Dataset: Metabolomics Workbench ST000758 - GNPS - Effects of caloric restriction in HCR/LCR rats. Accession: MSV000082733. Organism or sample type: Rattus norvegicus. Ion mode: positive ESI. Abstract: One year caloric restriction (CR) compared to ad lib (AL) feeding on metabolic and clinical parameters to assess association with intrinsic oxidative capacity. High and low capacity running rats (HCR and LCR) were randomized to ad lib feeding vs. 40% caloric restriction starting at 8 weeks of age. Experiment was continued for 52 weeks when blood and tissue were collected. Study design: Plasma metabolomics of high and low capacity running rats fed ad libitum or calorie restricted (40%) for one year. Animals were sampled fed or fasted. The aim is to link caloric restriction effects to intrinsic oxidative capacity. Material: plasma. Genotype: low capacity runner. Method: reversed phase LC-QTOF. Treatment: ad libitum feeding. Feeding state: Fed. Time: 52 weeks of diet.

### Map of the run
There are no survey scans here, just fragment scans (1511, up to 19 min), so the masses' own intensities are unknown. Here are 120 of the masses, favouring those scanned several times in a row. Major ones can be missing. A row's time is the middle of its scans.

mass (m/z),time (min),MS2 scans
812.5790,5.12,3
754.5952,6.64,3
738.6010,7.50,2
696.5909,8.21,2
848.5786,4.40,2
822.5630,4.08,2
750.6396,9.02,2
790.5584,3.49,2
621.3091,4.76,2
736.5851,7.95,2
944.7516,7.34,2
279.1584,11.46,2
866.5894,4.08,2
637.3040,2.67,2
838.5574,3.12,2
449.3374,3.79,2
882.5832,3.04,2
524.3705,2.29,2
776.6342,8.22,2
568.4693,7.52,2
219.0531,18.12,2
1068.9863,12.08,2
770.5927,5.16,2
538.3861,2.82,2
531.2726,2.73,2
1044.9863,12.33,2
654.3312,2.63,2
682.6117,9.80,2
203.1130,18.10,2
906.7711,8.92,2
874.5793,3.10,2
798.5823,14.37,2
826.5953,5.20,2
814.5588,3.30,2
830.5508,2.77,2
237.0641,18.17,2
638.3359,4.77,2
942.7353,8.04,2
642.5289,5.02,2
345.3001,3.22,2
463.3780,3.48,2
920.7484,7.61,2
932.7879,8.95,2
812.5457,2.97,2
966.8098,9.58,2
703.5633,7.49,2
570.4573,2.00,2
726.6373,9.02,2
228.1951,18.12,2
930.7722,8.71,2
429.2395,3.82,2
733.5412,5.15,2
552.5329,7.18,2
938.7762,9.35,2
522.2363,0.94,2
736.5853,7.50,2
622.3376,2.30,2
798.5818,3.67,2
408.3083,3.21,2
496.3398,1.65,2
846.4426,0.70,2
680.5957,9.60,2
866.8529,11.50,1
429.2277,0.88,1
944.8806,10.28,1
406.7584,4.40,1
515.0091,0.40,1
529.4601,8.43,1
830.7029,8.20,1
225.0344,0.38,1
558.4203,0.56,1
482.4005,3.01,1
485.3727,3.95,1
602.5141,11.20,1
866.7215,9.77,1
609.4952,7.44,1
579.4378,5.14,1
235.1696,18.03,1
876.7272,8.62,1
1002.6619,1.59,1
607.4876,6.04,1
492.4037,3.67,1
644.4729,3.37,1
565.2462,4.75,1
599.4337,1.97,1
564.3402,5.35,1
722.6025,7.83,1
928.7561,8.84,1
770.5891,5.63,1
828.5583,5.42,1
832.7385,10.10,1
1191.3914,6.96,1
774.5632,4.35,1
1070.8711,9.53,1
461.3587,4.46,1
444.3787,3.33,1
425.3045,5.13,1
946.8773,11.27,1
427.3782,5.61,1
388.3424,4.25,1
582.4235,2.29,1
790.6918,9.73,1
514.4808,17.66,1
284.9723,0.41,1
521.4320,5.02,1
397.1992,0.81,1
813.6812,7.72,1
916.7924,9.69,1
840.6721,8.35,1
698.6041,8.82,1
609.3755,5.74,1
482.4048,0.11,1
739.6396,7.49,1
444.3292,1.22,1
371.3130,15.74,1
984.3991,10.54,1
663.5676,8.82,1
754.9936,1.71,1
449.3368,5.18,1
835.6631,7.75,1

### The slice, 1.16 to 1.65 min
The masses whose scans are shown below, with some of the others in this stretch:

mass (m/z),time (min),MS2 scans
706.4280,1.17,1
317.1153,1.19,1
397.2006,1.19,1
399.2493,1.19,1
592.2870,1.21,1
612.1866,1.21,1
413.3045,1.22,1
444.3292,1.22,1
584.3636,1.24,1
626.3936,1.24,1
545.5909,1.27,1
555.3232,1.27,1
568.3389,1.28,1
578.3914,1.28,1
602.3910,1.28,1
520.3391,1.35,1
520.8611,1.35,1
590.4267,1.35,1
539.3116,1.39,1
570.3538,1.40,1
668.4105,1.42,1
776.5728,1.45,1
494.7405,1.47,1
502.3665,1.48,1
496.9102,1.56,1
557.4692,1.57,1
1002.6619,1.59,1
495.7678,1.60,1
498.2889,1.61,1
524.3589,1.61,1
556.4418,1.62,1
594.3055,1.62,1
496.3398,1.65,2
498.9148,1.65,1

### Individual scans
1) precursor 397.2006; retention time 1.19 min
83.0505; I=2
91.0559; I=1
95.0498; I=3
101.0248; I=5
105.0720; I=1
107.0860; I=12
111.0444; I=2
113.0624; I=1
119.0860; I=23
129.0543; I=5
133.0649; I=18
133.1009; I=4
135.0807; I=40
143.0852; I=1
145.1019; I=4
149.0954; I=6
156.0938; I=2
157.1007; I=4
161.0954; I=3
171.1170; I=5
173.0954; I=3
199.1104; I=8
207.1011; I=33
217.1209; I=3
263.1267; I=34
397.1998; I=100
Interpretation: Best ion formula, uncertain: C24H29O5+. Confidence 0.58.
Chance of each structure for C24H30O6 [M+H-H2O]+: Dimethyldibenzylidene sorbitol, Cc1ccc(C2OC3COC(c4ccc(C)c(C)c4)OC3C(C(O)CO)O2)cc1C: 10%; Cc1cc(C)cc(C2OC3COC(c4cc(C)cc(C)c4)OC3C(C(O)CO)O2)c1: 3%; something else: 87%
Fragment ions: 95.0498 C6H7O+; 107.0860 C8H11+; 111.0444 C6H7O2+; 119.0860 C9H11+; 129.0543 C6H9O3+; 133.0649 C9H9O+; 133.1009 C10H13+; 135.0807 C9H11O+; 145.1019 C11H13+; 149.0954 C10H13O+; 157.1007 C12H13+; 161.0954 C11H13O+; 171.1170 C13H15+; 173.0954 C12H13O+; 207.1011 C12H15O3+; 263.1267 C15H19O4+; 397.1998 precursor

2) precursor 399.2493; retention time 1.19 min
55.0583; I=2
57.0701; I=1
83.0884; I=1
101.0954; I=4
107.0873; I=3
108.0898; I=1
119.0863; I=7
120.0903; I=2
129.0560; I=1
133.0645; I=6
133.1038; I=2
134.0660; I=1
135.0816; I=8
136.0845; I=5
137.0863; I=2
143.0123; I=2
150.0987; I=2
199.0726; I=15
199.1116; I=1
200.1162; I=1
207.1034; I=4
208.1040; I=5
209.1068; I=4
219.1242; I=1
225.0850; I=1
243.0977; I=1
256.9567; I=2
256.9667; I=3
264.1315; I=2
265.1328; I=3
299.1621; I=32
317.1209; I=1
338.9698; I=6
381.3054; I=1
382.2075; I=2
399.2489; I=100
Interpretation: [M+H]+ of C18H39O7P; best candidate, uncertain: Tri(butoxyethyl)phosphate, CCCCOCCOP(=O)(OCCOCCCC)OCCOCCCC. Confidence 0.58.
Chance of each structure for C18H39O7P [M+H]+: Tri(butoxyethyl)phosphate, CCCCOCCOP(=O)(OCCOCCCC)OCCOCCCC: 71%; tris[1-(2-methylpropoxy)ethyl] phosphate, CC(C)COC(C)OP(=O)(OC(C)OCC(C)C)OC(C)OCC(C)C: 6%; something else: 23%
Fragment ions: 57.0701 C4H9+; 101.0954 C6H13O+; 119.0863 C9H11+; 133.0645 C9H9O+; 135.0816 C9H11O+; 199.0726 C6H16O5P+; 199.1116 C14H15O+; 299.1621 C12H28O6P+; 399.2489 precursor

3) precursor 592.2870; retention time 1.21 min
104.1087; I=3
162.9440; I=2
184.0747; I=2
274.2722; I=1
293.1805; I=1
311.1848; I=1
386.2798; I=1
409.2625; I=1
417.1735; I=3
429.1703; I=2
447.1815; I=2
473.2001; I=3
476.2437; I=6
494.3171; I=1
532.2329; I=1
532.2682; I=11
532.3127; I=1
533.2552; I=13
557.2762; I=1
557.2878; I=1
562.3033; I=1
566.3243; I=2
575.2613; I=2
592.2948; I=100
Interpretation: Mass differences fit NH3 to 575.2613, C2H4O2 to 532.2682. Formula candidates: C27H47NO11P+ 0.42.

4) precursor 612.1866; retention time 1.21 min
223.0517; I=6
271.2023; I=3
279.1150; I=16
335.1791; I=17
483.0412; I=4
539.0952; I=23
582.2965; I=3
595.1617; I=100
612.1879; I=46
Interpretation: Mass differences fit NH3 to 595.1617. Formula candidates: C28H36Cl2N3O8+ 0.13.

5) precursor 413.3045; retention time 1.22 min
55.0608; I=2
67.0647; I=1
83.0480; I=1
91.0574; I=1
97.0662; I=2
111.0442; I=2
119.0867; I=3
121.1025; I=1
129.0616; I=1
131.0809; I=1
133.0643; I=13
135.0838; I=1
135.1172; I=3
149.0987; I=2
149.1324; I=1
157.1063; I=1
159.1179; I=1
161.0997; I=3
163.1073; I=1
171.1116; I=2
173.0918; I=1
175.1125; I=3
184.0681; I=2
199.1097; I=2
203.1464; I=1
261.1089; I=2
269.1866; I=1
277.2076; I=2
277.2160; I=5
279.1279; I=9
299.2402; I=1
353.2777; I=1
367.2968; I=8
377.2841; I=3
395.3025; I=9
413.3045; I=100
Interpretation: The ion is C27H41O3+.

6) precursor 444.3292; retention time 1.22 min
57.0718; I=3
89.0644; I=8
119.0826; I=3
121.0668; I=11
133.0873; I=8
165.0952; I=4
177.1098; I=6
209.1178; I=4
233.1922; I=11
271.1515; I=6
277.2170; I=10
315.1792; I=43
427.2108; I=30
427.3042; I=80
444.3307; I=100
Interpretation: Likely CC(C)(C)CC(C)(C)c1ccc(OCCOCCOCCOCCOCCO)cc1 (C24H42O6, [M+NH4]+). A better scan would help confirm this. Confidence 0.72.
Chance of each structure for C24H42O6 [M+NH4]+: CC(C)(C)CC(C)(C)c1ccc(OCCOCCOCCOCCOCCO)cc1: 72%; something else: 28%
Fragment ions: 209.1178 C12H17O3+; 315.1792 C16H27O6+ (*c1ccc(OCCOCCOCCOCCOCCO)cc1); 427.3042 C24H43O6+; 444.3307 precursor

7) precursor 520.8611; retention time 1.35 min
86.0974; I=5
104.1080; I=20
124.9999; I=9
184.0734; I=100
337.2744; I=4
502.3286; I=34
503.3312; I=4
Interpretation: Small ions: 104.1080 C5H14NO+, 86.0974 C5H12N+.

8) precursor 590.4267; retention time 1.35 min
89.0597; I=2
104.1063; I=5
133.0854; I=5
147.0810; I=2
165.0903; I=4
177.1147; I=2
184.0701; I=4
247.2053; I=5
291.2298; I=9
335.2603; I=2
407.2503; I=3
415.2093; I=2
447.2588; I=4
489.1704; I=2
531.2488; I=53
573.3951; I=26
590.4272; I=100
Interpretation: The ion is C31H60NO9+. A better scan would help confirm this.

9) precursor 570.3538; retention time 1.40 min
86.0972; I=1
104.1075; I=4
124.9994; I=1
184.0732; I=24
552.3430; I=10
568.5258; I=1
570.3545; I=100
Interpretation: [M+H]+ of LPC 22:5, C30H52NO7P (rule-based lipid annotation).
Fragment ions: 104.1075 C5H14NO+; 184.0732 C5H15NO4P+; 552.3430 C30H51NO6P+; 570.3545 precursor

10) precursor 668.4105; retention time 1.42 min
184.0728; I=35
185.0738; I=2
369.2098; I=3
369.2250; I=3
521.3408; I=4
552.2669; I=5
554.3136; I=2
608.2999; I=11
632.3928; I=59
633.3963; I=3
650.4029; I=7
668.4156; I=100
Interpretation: Mass differences fit H2O to 650.4029, 2 H2O to 632.3928.

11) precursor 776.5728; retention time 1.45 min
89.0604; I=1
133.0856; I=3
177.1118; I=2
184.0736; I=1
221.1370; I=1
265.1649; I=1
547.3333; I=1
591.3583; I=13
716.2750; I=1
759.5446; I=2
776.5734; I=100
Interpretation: Ion C38H82NO14+, likely [M+NH4]+ of C38H78O14; structure open. Confidence 0.78. Likely class: Organooxygen compounds.
Chance of each structure for C38H78O14 [M+NH4]+: CCCCCCCCCCCCOCCOCCOCCOCCOCCOCCOCCOCCOCCOCCOCCOCCOCCO: 21%; something else: 79%
Fragment ions: 89.0604 C4H9O2+; 133.0856 C6H13O3+; 177.1118 C8H17O4+; 265.1649 C12H25O6+; 547.3333 C24H51O13+; 591.3583 C26H55O14+; 759.5446 C38H79O14+; 776.5734 precursor

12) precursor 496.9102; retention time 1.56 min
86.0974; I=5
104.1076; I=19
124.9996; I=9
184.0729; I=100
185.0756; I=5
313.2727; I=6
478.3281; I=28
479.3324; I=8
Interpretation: Small ions: 104.1076 C5H14NO+, 86.0974 C5H12N+.

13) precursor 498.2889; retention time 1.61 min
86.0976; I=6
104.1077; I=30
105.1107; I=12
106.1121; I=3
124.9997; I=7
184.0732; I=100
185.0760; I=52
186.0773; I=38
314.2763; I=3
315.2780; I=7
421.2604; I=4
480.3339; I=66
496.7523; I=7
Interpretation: Small ions: 104.1077 C5H14NO+, 86.0976 C5H12N+.

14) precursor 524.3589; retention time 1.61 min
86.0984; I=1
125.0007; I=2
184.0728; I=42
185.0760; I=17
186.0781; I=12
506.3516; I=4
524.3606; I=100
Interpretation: Best ion formula, uncertain: C26H53NO7P+. The selected precursor is its M+2 isotope peak. Confidence 0.82.

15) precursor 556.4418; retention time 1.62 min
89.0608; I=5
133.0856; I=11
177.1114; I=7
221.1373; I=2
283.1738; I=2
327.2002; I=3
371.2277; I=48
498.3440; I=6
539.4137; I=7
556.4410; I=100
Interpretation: Likely Octaethylene glycol monododecyl ether, CCCCCCCCCCCCOCCOCCOCCOCCOCCOCCOCCOCCO or a close isomer (C28H58O9, [M+NH4]+). Confidence 0.71.
Fragment ions: 89.0608 C4H9O2+; 133.0856 C6H13O3+; 177.1114 C8H17O4+; 221.1373 C10H21O5+; 327.2002 C14H31O8+; 371.2277 C16H35O9+; 539.4137 C28H59O9+; 556.4410 precursor

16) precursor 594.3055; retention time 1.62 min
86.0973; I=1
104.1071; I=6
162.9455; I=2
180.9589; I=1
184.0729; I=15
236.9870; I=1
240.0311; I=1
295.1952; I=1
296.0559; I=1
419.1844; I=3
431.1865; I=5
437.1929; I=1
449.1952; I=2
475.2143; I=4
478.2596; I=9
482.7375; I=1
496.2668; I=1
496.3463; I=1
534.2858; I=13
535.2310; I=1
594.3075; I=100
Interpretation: Mass differences fit C2H4O2 to 534.2858. Small ions: 104.1071 C5H14NO+.

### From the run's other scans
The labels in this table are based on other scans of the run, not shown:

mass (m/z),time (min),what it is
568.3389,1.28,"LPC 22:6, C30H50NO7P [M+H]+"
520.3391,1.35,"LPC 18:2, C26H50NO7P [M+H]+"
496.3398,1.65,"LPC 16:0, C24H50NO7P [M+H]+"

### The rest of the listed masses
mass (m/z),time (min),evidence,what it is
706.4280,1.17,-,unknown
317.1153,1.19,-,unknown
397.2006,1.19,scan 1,tentatively C24H29O5+
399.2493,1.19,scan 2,"tentatively Tri(butoxyethyl)phosphate, C18H39O7P [M+H]+, usually a lab contaminant"
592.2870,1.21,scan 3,unknown
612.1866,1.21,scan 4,unknown
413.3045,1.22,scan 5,probably C27H41O3+
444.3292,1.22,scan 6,"likely CC(C)(C)CC(C)(C)c1ccc(OCCOCCOCCOCCOCCO)cc1, C24H42O6 [M+NH4]+, usually a lab contaminant"
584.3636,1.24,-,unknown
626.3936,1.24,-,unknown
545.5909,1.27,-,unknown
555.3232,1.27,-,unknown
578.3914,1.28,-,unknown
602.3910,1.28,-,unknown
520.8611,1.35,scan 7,unknown
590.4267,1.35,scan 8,probably C31H60NO9+
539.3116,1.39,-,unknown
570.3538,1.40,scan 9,"LPC 22:5, C30H52NO7P [M+H]+"
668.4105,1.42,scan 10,unknown
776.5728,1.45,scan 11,probably C38H78O14 [M+NH4]+
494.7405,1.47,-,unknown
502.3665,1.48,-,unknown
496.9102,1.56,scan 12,unknown
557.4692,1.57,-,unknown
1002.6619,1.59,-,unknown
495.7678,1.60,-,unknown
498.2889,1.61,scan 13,unknown
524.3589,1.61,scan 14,perhaps an isotope peak of C26H53NO7P+
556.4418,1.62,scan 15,"likely Octaethylene glycol monododecyl ether or an isomer, C28H58O9 [M+NH4]+, usually a lab contaminant"
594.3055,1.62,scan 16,unknown
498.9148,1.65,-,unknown